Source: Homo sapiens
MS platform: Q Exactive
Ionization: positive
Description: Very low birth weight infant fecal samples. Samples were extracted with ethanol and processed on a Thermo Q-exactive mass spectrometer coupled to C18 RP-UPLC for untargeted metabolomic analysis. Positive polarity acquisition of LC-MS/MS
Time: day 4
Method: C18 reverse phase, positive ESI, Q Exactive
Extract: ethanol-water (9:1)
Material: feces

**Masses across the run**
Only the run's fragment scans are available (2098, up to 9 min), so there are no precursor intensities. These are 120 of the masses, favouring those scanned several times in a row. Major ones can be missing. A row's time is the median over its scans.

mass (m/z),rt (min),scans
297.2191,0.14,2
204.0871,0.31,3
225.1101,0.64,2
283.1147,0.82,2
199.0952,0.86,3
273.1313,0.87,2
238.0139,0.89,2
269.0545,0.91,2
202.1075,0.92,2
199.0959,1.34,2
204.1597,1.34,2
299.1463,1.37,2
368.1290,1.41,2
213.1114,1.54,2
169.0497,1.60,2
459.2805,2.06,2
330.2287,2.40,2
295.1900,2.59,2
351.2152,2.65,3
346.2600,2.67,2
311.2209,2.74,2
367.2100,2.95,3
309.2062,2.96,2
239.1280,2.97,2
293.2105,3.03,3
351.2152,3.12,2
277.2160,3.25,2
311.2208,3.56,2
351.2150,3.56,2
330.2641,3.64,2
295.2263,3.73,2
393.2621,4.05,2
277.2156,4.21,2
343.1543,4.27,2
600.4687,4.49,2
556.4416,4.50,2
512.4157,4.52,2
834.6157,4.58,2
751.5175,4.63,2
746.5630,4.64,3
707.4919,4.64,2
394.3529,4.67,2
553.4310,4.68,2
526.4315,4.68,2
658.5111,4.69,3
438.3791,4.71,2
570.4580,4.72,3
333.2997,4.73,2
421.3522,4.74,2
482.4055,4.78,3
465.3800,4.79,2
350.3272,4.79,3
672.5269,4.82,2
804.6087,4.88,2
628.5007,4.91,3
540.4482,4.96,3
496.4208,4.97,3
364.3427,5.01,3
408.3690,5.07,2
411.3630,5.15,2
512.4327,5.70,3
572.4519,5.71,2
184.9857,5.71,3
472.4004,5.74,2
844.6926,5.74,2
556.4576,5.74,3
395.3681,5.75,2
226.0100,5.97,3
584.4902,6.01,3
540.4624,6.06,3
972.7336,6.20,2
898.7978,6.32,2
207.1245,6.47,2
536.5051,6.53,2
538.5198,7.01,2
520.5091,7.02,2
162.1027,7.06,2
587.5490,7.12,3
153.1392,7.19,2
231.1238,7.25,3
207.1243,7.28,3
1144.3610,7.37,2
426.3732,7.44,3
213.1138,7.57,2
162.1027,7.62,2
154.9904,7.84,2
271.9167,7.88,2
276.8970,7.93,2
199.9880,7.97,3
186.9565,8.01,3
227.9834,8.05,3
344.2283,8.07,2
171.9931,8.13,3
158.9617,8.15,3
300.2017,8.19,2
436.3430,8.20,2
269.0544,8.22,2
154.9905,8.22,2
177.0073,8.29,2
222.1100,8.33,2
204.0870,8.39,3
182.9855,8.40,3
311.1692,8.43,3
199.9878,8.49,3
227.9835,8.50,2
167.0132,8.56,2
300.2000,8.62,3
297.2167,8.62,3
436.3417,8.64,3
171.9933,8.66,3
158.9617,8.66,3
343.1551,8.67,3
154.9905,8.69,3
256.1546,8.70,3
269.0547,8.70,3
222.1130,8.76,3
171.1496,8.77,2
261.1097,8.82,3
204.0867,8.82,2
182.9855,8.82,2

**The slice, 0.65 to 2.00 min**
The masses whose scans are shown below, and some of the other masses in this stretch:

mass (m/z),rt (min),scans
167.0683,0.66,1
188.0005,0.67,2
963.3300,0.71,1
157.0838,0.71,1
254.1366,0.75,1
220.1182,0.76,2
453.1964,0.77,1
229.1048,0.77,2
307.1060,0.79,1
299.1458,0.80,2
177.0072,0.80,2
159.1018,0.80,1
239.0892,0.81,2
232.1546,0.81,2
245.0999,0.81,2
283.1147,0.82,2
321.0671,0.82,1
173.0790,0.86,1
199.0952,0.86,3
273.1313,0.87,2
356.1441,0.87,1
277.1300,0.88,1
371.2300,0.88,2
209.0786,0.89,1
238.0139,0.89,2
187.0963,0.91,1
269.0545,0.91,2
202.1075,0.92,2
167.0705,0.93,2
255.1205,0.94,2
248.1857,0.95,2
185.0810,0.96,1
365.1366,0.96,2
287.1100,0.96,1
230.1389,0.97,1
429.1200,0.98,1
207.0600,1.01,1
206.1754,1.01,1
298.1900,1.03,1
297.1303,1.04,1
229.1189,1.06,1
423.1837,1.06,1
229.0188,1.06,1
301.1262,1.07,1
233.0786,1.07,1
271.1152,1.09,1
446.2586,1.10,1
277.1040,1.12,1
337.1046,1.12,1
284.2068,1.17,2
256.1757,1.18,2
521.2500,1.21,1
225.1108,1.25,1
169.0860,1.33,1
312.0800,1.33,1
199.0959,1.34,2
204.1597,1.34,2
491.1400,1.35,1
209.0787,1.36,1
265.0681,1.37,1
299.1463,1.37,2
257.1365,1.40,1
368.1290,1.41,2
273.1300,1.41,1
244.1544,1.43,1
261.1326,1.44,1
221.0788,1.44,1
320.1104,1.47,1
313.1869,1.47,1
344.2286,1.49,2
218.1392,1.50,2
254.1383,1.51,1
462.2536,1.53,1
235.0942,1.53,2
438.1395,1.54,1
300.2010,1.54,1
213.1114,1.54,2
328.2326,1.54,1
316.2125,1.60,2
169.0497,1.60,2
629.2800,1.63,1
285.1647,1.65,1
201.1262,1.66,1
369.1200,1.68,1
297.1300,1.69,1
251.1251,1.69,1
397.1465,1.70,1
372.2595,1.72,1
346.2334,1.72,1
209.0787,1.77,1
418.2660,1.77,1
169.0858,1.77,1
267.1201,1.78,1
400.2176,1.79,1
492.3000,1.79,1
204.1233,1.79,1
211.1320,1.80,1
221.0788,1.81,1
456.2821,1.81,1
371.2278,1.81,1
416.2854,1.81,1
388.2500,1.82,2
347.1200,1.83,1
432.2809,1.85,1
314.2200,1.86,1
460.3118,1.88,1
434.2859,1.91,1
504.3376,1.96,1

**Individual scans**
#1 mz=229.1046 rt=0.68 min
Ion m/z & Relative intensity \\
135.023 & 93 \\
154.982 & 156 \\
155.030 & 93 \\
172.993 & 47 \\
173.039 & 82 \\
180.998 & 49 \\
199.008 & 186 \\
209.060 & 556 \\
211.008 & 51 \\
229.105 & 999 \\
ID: Best ion formula, uncertain: C9H18NaO5+. This scan alone may not settle the call.

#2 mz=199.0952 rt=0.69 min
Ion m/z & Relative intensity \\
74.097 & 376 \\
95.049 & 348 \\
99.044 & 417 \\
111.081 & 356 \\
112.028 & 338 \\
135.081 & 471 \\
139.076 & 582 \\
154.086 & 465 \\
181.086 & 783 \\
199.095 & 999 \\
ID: No annotation.

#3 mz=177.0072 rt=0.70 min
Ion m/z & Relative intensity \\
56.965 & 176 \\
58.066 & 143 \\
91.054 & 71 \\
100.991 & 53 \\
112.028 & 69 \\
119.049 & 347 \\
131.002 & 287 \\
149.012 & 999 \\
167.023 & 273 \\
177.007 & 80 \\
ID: Likely calcium adduct ion: CaC4H9O5+.

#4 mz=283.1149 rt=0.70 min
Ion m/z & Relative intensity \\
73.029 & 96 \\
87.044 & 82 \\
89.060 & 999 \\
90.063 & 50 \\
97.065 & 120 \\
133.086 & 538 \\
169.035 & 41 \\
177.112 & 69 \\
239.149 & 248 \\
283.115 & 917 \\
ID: Best ion formula, uncertain: C12H20NaO6+.
Peak assignments:
  73.029 = C3H5O2+
  87.044 = C4H7O2+
  89.060 = C4H9O2+
  97.065 = C6H9O+
  133.086 = C6H13O3+
  177.112 = C8H17O4+
  283.115 = C12H20NaO6+ precursor

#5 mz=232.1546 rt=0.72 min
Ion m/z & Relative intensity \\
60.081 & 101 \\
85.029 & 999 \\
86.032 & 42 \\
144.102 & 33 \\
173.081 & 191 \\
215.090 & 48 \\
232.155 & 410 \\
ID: [M+H]+ of CAR 4:0, C11H21NO4; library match, given at the level the spectrum supports.
Peak assignments:
  60.081 = C3H10N+
  85.029 = C4H5O2+
  144.102 = C7H14NO2+ loss of C4H8O2
  173.081 = C8H13O4+ loss of C3H9N
  232.155 = C11H22NO4+ precursor

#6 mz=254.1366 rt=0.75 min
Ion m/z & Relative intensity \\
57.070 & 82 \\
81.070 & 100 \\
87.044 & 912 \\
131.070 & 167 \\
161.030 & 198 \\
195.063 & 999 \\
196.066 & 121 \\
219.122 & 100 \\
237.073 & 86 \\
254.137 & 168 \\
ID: Appears at about the same time as scan 5, and the two masses fit one molecule, C11H21NO4, as [M+H]+ there and [M+Na]+ here. That would make the ion C11H21NNaO4+.
Peak assignments:
  57.070 = C4H9+
  81.070 = C6H9+
  87.044 = C4H7O2+
  131.070 = C6H11O3+
  195.063 = C8H12NaO4+ loss of C3H9N
  254.137 = C11H21NNaO4+ precursor

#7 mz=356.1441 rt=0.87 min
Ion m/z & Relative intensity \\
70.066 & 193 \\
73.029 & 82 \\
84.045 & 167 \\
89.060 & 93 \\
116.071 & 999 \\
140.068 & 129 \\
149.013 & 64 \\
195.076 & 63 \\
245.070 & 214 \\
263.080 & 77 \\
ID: Ion formula C15H22N3O7+; adduct and structure open.
Ranked candidates:
  Glu-Glu-Pro, NC(CCC(=O)O)C(=O)NC(CCC(=O)O)C(=O)N1CCCC1C(=O)O as [M+H-H2O]+ (18%)
  O=C(O)CCC(NC(=O)C1CCC(=O)N1)C(=O)N1CCCC1C(=O)O as [M+H]+ (in silico) (13%)
  none of these (69%)
Peak assignments:
  70.066 = C4H8N+
  73.029 = C3H5O2+
  84.045 = C4H6NO+
  89.060 = C4H9O2+
  116.071 = C5H10NO2+
  195.076 = C9H11N2O3+
  245.070 = C13H11NO4+•

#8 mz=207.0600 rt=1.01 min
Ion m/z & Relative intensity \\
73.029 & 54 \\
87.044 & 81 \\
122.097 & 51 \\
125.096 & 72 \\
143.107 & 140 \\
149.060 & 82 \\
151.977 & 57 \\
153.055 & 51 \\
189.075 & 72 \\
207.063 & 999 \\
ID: Fragments with one fitting formula: 73.029 C3H5O2+.

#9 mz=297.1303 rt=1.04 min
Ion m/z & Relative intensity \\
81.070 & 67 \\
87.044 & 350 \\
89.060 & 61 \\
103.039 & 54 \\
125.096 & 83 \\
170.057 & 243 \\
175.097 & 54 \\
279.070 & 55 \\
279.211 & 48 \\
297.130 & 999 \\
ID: Fragments with one fitting formula: 103.039 C4H7O3+, 89.060 C4H9O2+, 87.044 C4H7O2+, 81.070 C6H9+.

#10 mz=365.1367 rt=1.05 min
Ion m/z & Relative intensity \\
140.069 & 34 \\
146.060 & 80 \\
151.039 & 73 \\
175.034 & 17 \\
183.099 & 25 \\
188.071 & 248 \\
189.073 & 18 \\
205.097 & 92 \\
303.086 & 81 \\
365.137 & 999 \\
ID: Best ion formula, uncertain: C20H22NaO5+. This scan alone may not settle the call.

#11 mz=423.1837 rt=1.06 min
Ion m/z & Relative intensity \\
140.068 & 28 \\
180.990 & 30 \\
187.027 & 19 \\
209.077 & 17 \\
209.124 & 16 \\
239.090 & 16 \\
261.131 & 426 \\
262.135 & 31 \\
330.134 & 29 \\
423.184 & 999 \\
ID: Likely formula C16H32O11 ([M+Na]+, ion C16H32NaO11+).
Ranked candidates for C16H32O11 [M+Na]+:
  OCCOCCOCCOCCOCCOC1OC(CO)C(O)C(O)C1O (in silico) (10%)
  none of these (90%)
Peak assignments:
  261.131 = C10H22NaO6+
  423.184 = C16H32NaO11+ precursor

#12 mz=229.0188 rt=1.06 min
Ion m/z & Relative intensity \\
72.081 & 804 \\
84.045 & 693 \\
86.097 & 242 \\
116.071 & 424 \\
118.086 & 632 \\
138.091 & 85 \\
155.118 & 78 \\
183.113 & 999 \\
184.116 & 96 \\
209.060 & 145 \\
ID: No confident match or formula.

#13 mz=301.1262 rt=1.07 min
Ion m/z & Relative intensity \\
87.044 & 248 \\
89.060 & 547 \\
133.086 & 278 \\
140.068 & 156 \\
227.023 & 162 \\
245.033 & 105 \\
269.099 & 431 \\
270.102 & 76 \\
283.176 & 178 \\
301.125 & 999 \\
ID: Best ion formula, uncertain: C12H22NaO7+. Another ion of the same compound would help confirm this.
Peak assignments:
  87.044 = C4H7O2+
  89.060 = C4H9O2+
  133.086 = C6H13O3+
  269.099 = C11H18NaO6+ loss of CH4O
  301.125 = C12H22NaO7+ precursor

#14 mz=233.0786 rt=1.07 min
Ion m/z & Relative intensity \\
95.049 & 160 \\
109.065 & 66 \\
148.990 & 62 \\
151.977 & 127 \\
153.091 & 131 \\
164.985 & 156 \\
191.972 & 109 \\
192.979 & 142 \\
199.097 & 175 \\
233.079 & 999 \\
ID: Best ion formula, uncertain: C11H14NaO4+. This scan alone may not settle the call.

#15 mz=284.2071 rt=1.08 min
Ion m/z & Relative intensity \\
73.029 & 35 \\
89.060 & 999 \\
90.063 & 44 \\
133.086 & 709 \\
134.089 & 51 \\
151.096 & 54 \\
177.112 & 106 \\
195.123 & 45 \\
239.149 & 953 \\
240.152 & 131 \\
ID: [M+NH4]+ of C12H26O6; best candidate, uncertain: 3,6,9,12,15-Pentaoxaheptadecan-1-ol, CCOCCOCCOCCOCCOCCO. Likely class: Organooxygen compounds.
Ranked candidates for C12H26O6 [M+NH4]+:
  3,6,9,12,15-Pentaoxaheptadecan-1-ol, CCOCCOCCOCCOCCOCCO (55%)
  none of these (45%)
Peak assignments:
  89.060 = C4H9O2+
  133.086 = C6H13O3+
  151.096 = C6H15O4+
  195.123 = C8H19O5+ loss of C4H11NO
  239.149 = C10H23O6+ loss of C2H7N

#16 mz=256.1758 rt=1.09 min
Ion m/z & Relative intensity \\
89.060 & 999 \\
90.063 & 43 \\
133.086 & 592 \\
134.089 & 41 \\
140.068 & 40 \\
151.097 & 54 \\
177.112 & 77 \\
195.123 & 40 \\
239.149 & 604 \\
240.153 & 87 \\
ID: Best structure, with high confidence: pentaethylene glycol, OCCOCCOCCOCCOCCO (C10H22O6, [M+NH4]+).
Ranked candidates for C10H22O6 [M+NH4]+:
  pentaethylene glycol, OCCOCCOCCOCCOCCO (91%)
  none of these (9%)
Peak assignments:
  89.060 = C4H9O2+ from *CCOCCO
  133.086 = C6H13O3+ from *CCOCCOCCO
  151.097 = C6H15O4+ from *OCCOCCOCCO
  177.112 = C8H17O4+ from *CCOCCOCCOCCO
  239.149 = C10H23O6+ loss of NH3

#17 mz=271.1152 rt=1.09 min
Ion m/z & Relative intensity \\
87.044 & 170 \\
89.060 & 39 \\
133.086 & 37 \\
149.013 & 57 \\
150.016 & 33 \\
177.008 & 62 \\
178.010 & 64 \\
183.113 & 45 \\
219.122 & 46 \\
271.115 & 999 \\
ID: Best ion formula, uncertain: C11H20NaO6+. This scan alone may not settle the call.

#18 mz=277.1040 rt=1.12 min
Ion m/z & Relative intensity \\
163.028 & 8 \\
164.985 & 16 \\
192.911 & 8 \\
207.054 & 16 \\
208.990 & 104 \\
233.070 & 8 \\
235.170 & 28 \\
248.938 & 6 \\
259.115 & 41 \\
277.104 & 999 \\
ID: Elutes with scan 16, and the two masses fit one molecule, C10H22O6, as [M+NH4]+ there and [M+K]+ here. The ion is then C10H22KO6+.

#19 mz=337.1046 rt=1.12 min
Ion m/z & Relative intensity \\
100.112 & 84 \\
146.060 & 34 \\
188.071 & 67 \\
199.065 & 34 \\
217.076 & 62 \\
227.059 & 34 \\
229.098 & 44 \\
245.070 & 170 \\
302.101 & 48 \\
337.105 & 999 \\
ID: Best ion formula, uncertain: C18H18NaO5+. This scan alone may not settle the call.

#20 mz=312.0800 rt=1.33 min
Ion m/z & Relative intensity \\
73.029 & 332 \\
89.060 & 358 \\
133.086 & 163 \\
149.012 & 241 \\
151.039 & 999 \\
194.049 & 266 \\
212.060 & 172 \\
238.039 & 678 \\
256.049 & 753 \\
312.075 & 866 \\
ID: Fragments with one fitting formula: 89.060 C4H9O2+, 73.029 C3H5O2+.

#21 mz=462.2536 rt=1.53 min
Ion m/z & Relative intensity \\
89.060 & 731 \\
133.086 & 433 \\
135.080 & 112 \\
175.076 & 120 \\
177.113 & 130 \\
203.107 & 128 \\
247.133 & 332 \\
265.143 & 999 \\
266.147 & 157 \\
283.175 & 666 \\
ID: Fragments with one fitting formula: 89.060 C4H9O2+.

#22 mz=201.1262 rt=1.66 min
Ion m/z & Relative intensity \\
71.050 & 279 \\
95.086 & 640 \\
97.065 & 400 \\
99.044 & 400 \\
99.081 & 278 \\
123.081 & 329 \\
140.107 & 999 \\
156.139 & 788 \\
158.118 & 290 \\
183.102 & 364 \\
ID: Fragments with one fitting formula: 95.086 C7H11+.

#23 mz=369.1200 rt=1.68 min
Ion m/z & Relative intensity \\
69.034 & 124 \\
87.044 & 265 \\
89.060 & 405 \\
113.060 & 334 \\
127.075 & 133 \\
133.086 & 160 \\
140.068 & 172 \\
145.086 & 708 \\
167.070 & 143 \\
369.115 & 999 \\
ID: Tentative formulas, best first: C18H17N4O5+ 0.20; C17H21O9+ 0.14. Fragments with one fitting formula: 89.060 C4H9O2+, 87.044 C4H7O2+.

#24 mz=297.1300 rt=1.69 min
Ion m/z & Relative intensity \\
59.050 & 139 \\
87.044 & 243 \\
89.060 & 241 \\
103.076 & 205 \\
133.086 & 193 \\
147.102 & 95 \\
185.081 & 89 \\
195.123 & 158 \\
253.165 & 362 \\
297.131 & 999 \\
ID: Likely formula C13H22O6 ([M+Na]+, ion C13H22NaO6+). This scan alone may not settle the call.
Peak assignments:
  59.050 = C3H7O+
  87.044 = C4H7O2+
  89.060 = C4H9O2+
  103.076 = C5H11O2+
  133.086 = C6H13O3+
  147.102 = C7H15O3+
  185.081 = C9H13O4+
  195.123 = C8H19O5+
  297.131 = C13H22NaO6+ precursor

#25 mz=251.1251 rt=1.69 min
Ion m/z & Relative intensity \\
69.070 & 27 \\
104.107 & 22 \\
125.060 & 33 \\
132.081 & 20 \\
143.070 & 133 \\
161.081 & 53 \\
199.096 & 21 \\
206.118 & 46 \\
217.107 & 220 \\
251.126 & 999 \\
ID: Best ion formula, uncertain: C12H20NaO4+.

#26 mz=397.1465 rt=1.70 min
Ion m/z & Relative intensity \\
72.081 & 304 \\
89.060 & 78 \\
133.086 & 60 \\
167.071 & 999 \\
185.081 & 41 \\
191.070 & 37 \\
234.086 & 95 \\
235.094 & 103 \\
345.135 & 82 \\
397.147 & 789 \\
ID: Likely formula C17H26O9 ([M+Na]+, ion C17H26NaO9+).
Peak assignments:
  89.060 = C4H9O2+
  133.086 = C6H13O3+
  167.071 = C9H11O3+
  185.081 = C9H13O4+
  235.094 = C11H16NaO4+
  397.147 = C17H26NaO9+ precursor

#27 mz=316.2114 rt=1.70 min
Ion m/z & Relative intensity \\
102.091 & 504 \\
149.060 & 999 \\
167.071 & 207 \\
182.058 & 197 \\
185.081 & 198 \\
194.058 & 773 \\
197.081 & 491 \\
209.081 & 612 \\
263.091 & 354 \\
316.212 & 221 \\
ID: Ion formula C16H30NO5+; adduct and structure open. This scan alone may not settle the call. Some main peaks are unassigned, so the spectrum may be mixed.

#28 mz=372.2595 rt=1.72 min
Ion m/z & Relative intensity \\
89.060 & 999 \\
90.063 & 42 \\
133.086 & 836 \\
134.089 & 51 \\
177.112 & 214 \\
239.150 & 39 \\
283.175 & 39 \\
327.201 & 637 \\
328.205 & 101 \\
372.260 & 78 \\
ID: Likely formula C16H34O8 ([M+NH4]+, ion C16H38NO8+).
Peak assignments:
  89.060 = C4H9O2+
  133.086 = C6H13O3+
  177.112 = C8H17O4+
  327.201 = C14H31O8+ loss of C2H7N
  372.260 = C16H38NO8+ precursor

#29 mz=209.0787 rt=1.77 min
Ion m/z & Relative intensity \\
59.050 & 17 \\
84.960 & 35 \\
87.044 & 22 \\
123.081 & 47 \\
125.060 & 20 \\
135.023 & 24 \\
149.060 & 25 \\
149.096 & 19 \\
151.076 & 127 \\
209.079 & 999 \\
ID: Likely formula C9H14O4 ([M+Na]+, ion C9H14NaO4+). Another ion of the same compound would help confirm this.
Peak assignments:
  59.050 = C3H7O+
  87.044 = C4H7O2+
  123.081 = C8H11O+ loss of CH3NaO3
  125.060 = C7H9O2+ loss of C2H5NaO2
  149.060 = C9H9O2+
  151.076 = C9H11O2+
  209.079 = C9H14NaO4+ precursor

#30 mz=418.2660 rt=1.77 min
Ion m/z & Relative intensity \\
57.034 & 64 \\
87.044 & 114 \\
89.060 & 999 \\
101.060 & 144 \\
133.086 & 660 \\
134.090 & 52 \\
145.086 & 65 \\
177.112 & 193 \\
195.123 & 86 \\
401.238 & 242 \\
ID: Likely formula C17H36O10 ([M+NH4]+, ion C17H40NO10+).
Ranked candidates for C17H36O10 [M+NH4]+:
  OCCOCCOCCOCCOCCOCC(O)COCCOCCO (in silico) (8%)
  OCCOCCOCCOCCOCC(O)COCCOCCOCCO (in silico) (7%)
  none of these (85%)
Peak assignments:
  57.034 = C3H5O+
  87.044 = C4H7O2+
  89.060 = C4H9O2+
  101.060 = C5H9O2+
  133.086 = C6H13O3+
  145.086 = C7H13O3+
  177.112 = C8H17O4+
  195.123 = C8H19O5+
  401.238 = C17H37O10+ loss of NH3

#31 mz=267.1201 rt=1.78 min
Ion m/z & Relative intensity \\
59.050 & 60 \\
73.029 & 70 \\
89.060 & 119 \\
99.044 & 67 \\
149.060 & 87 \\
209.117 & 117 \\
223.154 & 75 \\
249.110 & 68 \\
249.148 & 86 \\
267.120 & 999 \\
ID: Likely formula C12H20O5 ([M+Na]+, ion C12H20NaO5+).
Peak assignments:
  59.050 = C3H7O+
  73.029 = C3H5O2+
  89.060 = C4H9O2+
  99.044 = C5H7O2+
  149.060 = C9H9O2+
  209.117 = C12H17O3+
  249.110 = C12H18NaO4+ loss of H2O
  267.120 = C12H20NaO5+ precursor

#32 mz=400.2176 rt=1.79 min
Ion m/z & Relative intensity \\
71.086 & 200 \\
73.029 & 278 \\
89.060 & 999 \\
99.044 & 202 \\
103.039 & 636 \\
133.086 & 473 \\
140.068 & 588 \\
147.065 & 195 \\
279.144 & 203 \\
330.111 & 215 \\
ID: Likely formula C16H30O10 ([M+NH4]+, ion C16H34NO10+).
Peak assignments:
  71.086 = C5H11+
  73.029 = C3H5O2+
  89.060 = C4H9O2+
  99.044 = C5H7O2+
  103.039 = C4H7O3+
  133.086 = C6H13O3+
  147.065 = C6H11O4+
  279.144 = C12H23O7+

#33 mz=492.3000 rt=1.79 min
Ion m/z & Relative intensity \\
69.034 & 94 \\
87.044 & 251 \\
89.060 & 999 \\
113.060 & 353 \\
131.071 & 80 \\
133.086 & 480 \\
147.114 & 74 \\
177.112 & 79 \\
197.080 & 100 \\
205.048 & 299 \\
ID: Best ion formula, uncertain: C20H46NO12+. Another ion of the same compound would help confirm this.
Peak assignments:
  69.034 = C4H5O+
  87.044 = C4H7O2+
  89.060 = C4H9O2+
  113.060 = C6H9O2+
  131.071 = C6H11O3+
  133.086 = C6H13O3+
  177.112 = C8H17O4+
  197.080 = C10H13O4+

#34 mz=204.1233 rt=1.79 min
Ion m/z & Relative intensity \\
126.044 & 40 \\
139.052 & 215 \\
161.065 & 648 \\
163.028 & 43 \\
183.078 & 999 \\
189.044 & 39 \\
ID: Appears at about the same time as scan 29, and the two masses fit one molecule, C9H14O4, as [M+Na]+ there and [M+NH4]+ here. So this ion is probably C9H18NO4+.

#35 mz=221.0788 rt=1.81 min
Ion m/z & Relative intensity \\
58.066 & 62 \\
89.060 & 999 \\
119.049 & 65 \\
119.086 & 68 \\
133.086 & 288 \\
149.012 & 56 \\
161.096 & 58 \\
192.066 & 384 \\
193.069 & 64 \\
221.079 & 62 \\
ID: Likely formula C10H14O4 ([M+Na]+, ion C10H14NaO4+). This scan alone may not settle the call.
Peak assignments:
  89.060 = C4H9O2+
  119.049 = C8H7O+
  119.086 = C9H11+
  133.086 = C6H13O3+ loss of C4HNaO
  221.079 = C10H14NaO4+ precursor

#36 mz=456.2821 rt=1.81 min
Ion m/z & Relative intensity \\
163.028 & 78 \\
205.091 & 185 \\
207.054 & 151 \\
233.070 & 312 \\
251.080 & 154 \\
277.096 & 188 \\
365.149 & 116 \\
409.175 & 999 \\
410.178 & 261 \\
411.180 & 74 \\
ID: Best ion formula, uncertain: C20H42NO10+. Another ion of the same compound would help confirm this. Some main peaks are unassigned, so the spectrum may be mixed.

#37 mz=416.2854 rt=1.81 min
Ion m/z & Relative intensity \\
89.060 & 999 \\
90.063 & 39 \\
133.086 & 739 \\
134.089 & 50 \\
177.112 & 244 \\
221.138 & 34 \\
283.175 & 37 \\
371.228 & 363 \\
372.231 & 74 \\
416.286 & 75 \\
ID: Likely formula C18H38O9 ([M+NH4]+, ion C18H42NO9+). Likely class: Organooxygen compounds.
Ranked candidates for C18H38O9 [M+NH4]+:
  3,6,9,12,15,18,21,24-octaoxahexacosan-1-ol, CCOCCOCCOCCOCCOCCOCCOCCOCCO (41%)
  none of these (59%)
Peak assignments:
  89.060 = C4H9O2+
  133.086 = C6H13O3+
  177.112 = C8H17O4+
  371.228 = C16H35O9+ loss of C2H7N
  416.286 = C18H42NO9+ precursor

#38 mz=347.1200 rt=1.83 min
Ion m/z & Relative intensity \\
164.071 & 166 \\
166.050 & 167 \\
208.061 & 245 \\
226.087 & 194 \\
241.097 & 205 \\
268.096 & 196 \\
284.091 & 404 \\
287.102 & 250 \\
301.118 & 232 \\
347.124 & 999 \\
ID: Tentative formulas, best first: C12H24KN2O7+ 0.08.

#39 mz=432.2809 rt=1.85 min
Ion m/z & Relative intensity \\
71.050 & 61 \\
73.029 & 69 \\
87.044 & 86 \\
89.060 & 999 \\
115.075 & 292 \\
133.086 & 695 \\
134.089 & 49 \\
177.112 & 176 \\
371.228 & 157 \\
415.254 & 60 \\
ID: Likely Nonaethylene glycol, OCCOCCOCCOCCOCCOCCOCCOCCOCCO (C18H38O10, [M+NH4]+). Likely class: Organooxygen compounds.
Ranked candidates for C18H38O10 [M+NH4]+:
  Nonaethylene glycol, OCCOCCOCCOCCOCCOCCOCCOCCOCCO (85%)
  none of these (15%)
Peak assignments:
  71.050 = C4H7O+
  73.029 = C3H5O2+
  87.044 = C4H7O2+
  89.060 = C4H9O2+ from *CCOCCO
  115.075 = C6H11O2+
  133.086 = C6H13O3+ from *CCOCCOCCO
  177.112 = C8H17O4+ from *CCOCCOCCOCCO
  371.228 = C16H35O9+ from *OCCOCCOCCOCCOCCOCCOCCOCCO
  415.254 = C18H39O10+ loss of NH3

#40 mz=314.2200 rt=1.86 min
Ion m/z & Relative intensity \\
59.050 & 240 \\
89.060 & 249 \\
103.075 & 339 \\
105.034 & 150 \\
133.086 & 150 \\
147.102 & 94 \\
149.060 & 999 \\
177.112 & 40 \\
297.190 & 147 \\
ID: Likely hexaethylene glycol monomethyl ether, COCCOCCOCCOCCOCCOCCO (C13H28O7, [M+NH4]+).
Ranked candidates for C13H28O7 [M+NH4]+:
  hexaethylene glycol monomethyl ether, COCCOCCOCCOCCOCCOCCO (73%)
  none of these (27%)
Peak assignments:
  59.050 = C3H7O+
  89.060 = C4H9O2+
  103.075 = C5H11O2+ from *CCOCCOC
  105.034 = C7H5O+
  133.086 = C6H13O3+
  147.102 = C7H15O3+ from *CCOCCOCCOC
  149.060 = C9H9O2+
  297.190 = C13H29O7+ loss of NH3

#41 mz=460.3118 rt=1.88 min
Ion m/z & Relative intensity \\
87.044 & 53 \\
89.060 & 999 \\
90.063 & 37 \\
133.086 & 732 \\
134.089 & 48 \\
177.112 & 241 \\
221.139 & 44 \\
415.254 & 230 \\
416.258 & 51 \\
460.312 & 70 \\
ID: [M+NH4]+ of C20H42O10; best candidate, uncertain: PEG-10EO, CCOCCOCCOCCOCCOCCOCCOCCOCCOCCO.
Ranked candidates for C20H42O10 [M+NH4]+:
  PEG-10EO, CCOCCOCCOCCOCCOCCOCCOCCOCCOCCO (55%)
  none of these (45%)
Peak assignments:
  87.044 = C4H7O2+
  89.060 = C4H9O2+
  133.086 = C6H13O3+
  177.112 = C8H17O4+
  221.139 = C10H21O5+
  415.254 = C18H39O10+ loss of C2H7N
  460.312 = C20H46NO10+ precursor

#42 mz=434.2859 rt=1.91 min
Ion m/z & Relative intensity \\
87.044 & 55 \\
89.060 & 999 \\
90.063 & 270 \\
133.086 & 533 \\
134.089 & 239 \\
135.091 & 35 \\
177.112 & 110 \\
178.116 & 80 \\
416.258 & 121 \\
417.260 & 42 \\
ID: Fragments with one fitting formula: 89.060 C4H9O2+, 87.044 C4H7O2+.

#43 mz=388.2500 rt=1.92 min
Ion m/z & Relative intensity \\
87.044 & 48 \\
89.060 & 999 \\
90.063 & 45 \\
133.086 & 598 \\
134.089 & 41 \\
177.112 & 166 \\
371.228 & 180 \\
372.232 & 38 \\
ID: Tentative formulas, best first: C20H38NO4S+ 0.14. Fragments with one fitting formula: 89.060 C4H9O2+.

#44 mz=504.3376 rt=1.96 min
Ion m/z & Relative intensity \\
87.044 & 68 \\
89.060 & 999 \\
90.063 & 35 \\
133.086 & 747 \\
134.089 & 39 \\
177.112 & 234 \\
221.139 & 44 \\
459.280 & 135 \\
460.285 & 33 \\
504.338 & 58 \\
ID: [M+NH4]+ of C22H46O11; best candidate, uncertain: CCOCCOCCOCCOCCOCCOCCOCCOCCOCCOCCO.
Ranked candidates for C22H46O11 [M+NH4]+:
  CCOCCOCCOCCOCCOCCOCCOCCOCCOCCOCCO (64%)
  OCCOCCOCCOCCOCCCCOCCOCCOCCOCCOCCO (3%)
  none of these (33%)
Peak assignments:
  87.044 = C4H7O2+
  89.060 = C4H9O2+
  133.086 = C6H13O3+
  177.112 = C8H17O4+
  221.139 = C10H21O5+
  459.280 = C20H43O11+ loss of C2H7N
  504.338 = C22H50NO11+ precursor

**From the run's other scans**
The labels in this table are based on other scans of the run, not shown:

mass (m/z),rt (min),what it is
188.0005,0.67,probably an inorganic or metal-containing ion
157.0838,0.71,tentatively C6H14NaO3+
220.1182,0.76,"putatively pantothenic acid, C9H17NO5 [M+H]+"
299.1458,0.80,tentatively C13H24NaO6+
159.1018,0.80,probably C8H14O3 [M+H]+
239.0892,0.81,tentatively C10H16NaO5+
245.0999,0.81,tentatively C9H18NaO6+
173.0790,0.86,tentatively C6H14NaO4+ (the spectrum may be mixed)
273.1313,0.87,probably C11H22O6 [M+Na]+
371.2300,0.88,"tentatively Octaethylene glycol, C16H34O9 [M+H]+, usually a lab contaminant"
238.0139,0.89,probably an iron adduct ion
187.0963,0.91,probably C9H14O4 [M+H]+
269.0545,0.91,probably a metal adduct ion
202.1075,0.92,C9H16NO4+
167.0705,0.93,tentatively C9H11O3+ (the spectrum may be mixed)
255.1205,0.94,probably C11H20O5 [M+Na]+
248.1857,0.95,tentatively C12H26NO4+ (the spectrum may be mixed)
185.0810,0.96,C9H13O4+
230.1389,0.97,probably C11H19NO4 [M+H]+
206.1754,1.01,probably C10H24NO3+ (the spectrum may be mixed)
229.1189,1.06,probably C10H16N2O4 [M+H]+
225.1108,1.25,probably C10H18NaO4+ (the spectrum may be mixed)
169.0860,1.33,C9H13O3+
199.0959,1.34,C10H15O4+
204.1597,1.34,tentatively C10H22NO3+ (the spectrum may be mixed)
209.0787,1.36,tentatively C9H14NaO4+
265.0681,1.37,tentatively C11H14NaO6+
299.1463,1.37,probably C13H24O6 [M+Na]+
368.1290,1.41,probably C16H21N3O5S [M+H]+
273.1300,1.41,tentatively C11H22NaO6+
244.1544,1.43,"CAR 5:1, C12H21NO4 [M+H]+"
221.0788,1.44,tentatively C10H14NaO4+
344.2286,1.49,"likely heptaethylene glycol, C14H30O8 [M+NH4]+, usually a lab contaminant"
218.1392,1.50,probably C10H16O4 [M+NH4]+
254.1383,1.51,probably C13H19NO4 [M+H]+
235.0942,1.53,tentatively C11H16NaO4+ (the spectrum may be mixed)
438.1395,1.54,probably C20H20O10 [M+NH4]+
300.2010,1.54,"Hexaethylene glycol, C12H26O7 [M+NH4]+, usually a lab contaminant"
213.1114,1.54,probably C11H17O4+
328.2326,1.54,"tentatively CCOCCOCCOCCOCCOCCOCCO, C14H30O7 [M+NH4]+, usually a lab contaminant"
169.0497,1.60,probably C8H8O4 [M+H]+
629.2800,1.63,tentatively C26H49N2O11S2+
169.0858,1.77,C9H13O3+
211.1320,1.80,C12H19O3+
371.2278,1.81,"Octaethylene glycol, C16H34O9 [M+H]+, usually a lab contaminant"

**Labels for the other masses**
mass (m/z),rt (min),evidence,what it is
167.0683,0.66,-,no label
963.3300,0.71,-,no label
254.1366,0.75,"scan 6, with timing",probably [M+Na]+ of the molecule that gives 232.1546 (putatively CAR 4:0)
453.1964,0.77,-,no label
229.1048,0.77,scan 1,tentatively C9H18NaO5+
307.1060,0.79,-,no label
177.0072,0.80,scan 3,probably a calcium adduct ion
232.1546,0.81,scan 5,"putatively CAR 4:0, C11H21NO4 [M+H]+"
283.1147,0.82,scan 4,tentatively C12H20NaO6+
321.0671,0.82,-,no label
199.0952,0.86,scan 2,no label
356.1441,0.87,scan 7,C15H22N3O7+
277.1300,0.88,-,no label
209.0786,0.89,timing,probably [M+Na]+ of the molecule that gives 187.0963 (C9H14O4)
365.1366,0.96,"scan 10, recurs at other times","tentatively C20H22NaO5+ (perhaps background, or a peak's tail)"
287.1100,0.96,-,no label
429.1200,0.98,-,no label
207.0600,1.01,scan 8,no label
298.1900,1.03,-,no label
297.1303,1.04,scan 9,no label
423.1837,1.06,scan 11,probably C16H32O11 [M+Na]+
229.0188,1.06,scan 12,no label
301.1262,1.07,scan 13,tentatively C12H22NaO7+
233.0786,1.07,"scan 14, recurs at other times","tentatively C11H14NaO4+ (perhaps background, or a peak's tail)"
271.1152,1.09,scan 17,tentatively C11H20NaO6+
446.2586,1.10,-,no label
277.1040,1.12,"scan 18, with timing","probably [M+K]+ of the molecule that gives 256.1757 (pentaethylene glycol), usually a lab contaminant"
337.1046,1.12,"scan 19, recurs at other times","tentatively C18H18NaO5+ (perhaps background, or a peak's tail)"
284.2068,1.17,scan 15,"tentatively 3,6,9,12,15-Pentaoxaheptadecan-1-ol, C12H26O6 [M+NH4]+, usually a lab contaminant"
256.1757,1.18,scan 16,"pentaethylene glycol, C10H22O6 [M+NH4]+, usually a lab contaminant"
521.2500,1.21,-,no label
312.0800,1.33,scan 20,no label
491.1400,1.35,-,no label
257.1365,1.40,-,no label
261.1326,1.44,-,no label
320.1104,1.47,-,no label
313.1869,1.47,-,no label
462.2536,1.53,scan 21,no label
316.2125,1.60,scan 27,probably C16H30NO5+ (the spectrum may be mixed)
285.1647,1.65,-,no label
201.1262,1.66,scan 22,no label
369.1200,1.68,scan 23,no label
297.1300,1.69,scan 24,probably C13H22O6 [M+Na]+
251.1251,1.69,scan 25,tentatively C12H20NaO4+
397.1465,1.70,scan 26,probably C17H26O9 [M+Na]+
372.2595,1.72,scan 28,"probably C16H34O8 [M+NH4]+, in a PEG-type series, so probably a contaminant"
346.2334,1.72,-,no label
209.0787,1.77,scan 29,probably C9H14O4 [M+Na]+
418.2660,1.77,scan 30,probably C17H36O10 [M+NH4]+
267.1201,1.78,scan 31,probably C12H20O5 [M+Na]+
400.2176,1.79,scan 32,probably C16H30O10 [M+NH4]+
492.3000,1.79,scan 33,tentatively C20H46NO12+
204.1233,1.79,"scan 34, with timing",probably [M+NH4]+ of the molecule that gives 209.0787 (C9H14O4)
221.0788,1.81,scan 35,probably C10H14O4 [M+Na]+
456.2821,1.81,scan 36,tentatively C20H42NO10+ (the spectrum may be mixed)
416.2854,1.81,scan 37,"probably C18H38O9 [M+NH4]+, in a PEG-type series, so probably a contaminant"
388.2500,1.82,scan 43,no label
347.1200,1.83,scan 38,no label
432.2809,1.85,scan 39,"likely Nonaethylene glycol, C18H38O10 [M+NH4]+, usually a lab contaminant"
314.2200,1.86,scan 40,"likely hexaethylene glycol monomethyl ether, C13H28O7 [M+NH4]+, usually a lab contaminant"
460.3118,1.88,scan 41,"tentatively PEG-10EO, C20H42O10 [M+NH4]+, usually a lab contaminant"
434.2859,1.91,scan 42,no label
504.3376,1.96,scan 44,"tentatively CCOCCOCCOCCOCCOCCOCCOCCOCCOCCOCCO, C22H46O11 [M+NH4]+, usually a lab contaminant"

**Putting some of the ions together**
- At 0.81 min, 2 masses probably come from one molecule, putatively CAR 4:0 (C11H21NO4): 232.1546 [M+H]+ and 254.1366 [M+Na]+.
- At 0.91 min, 2 masses probably come from one molecule, C9H14O4: 187.0963 [M+H]+ and 209.0786 [M+Na]+.
- At 1.18 min, 2 masses probably come from one molecule, pentaethylene glycol (C10H22O6), usually a lab contaminant: 256.1757 [M+NH4]+ and 277.1040 [M+K]+.
- At 1.77 min, 2 masses probably come from one molecule, C9H14O4: 209.0787 [M+Na]+ and 204.1233 [M+NH4]+.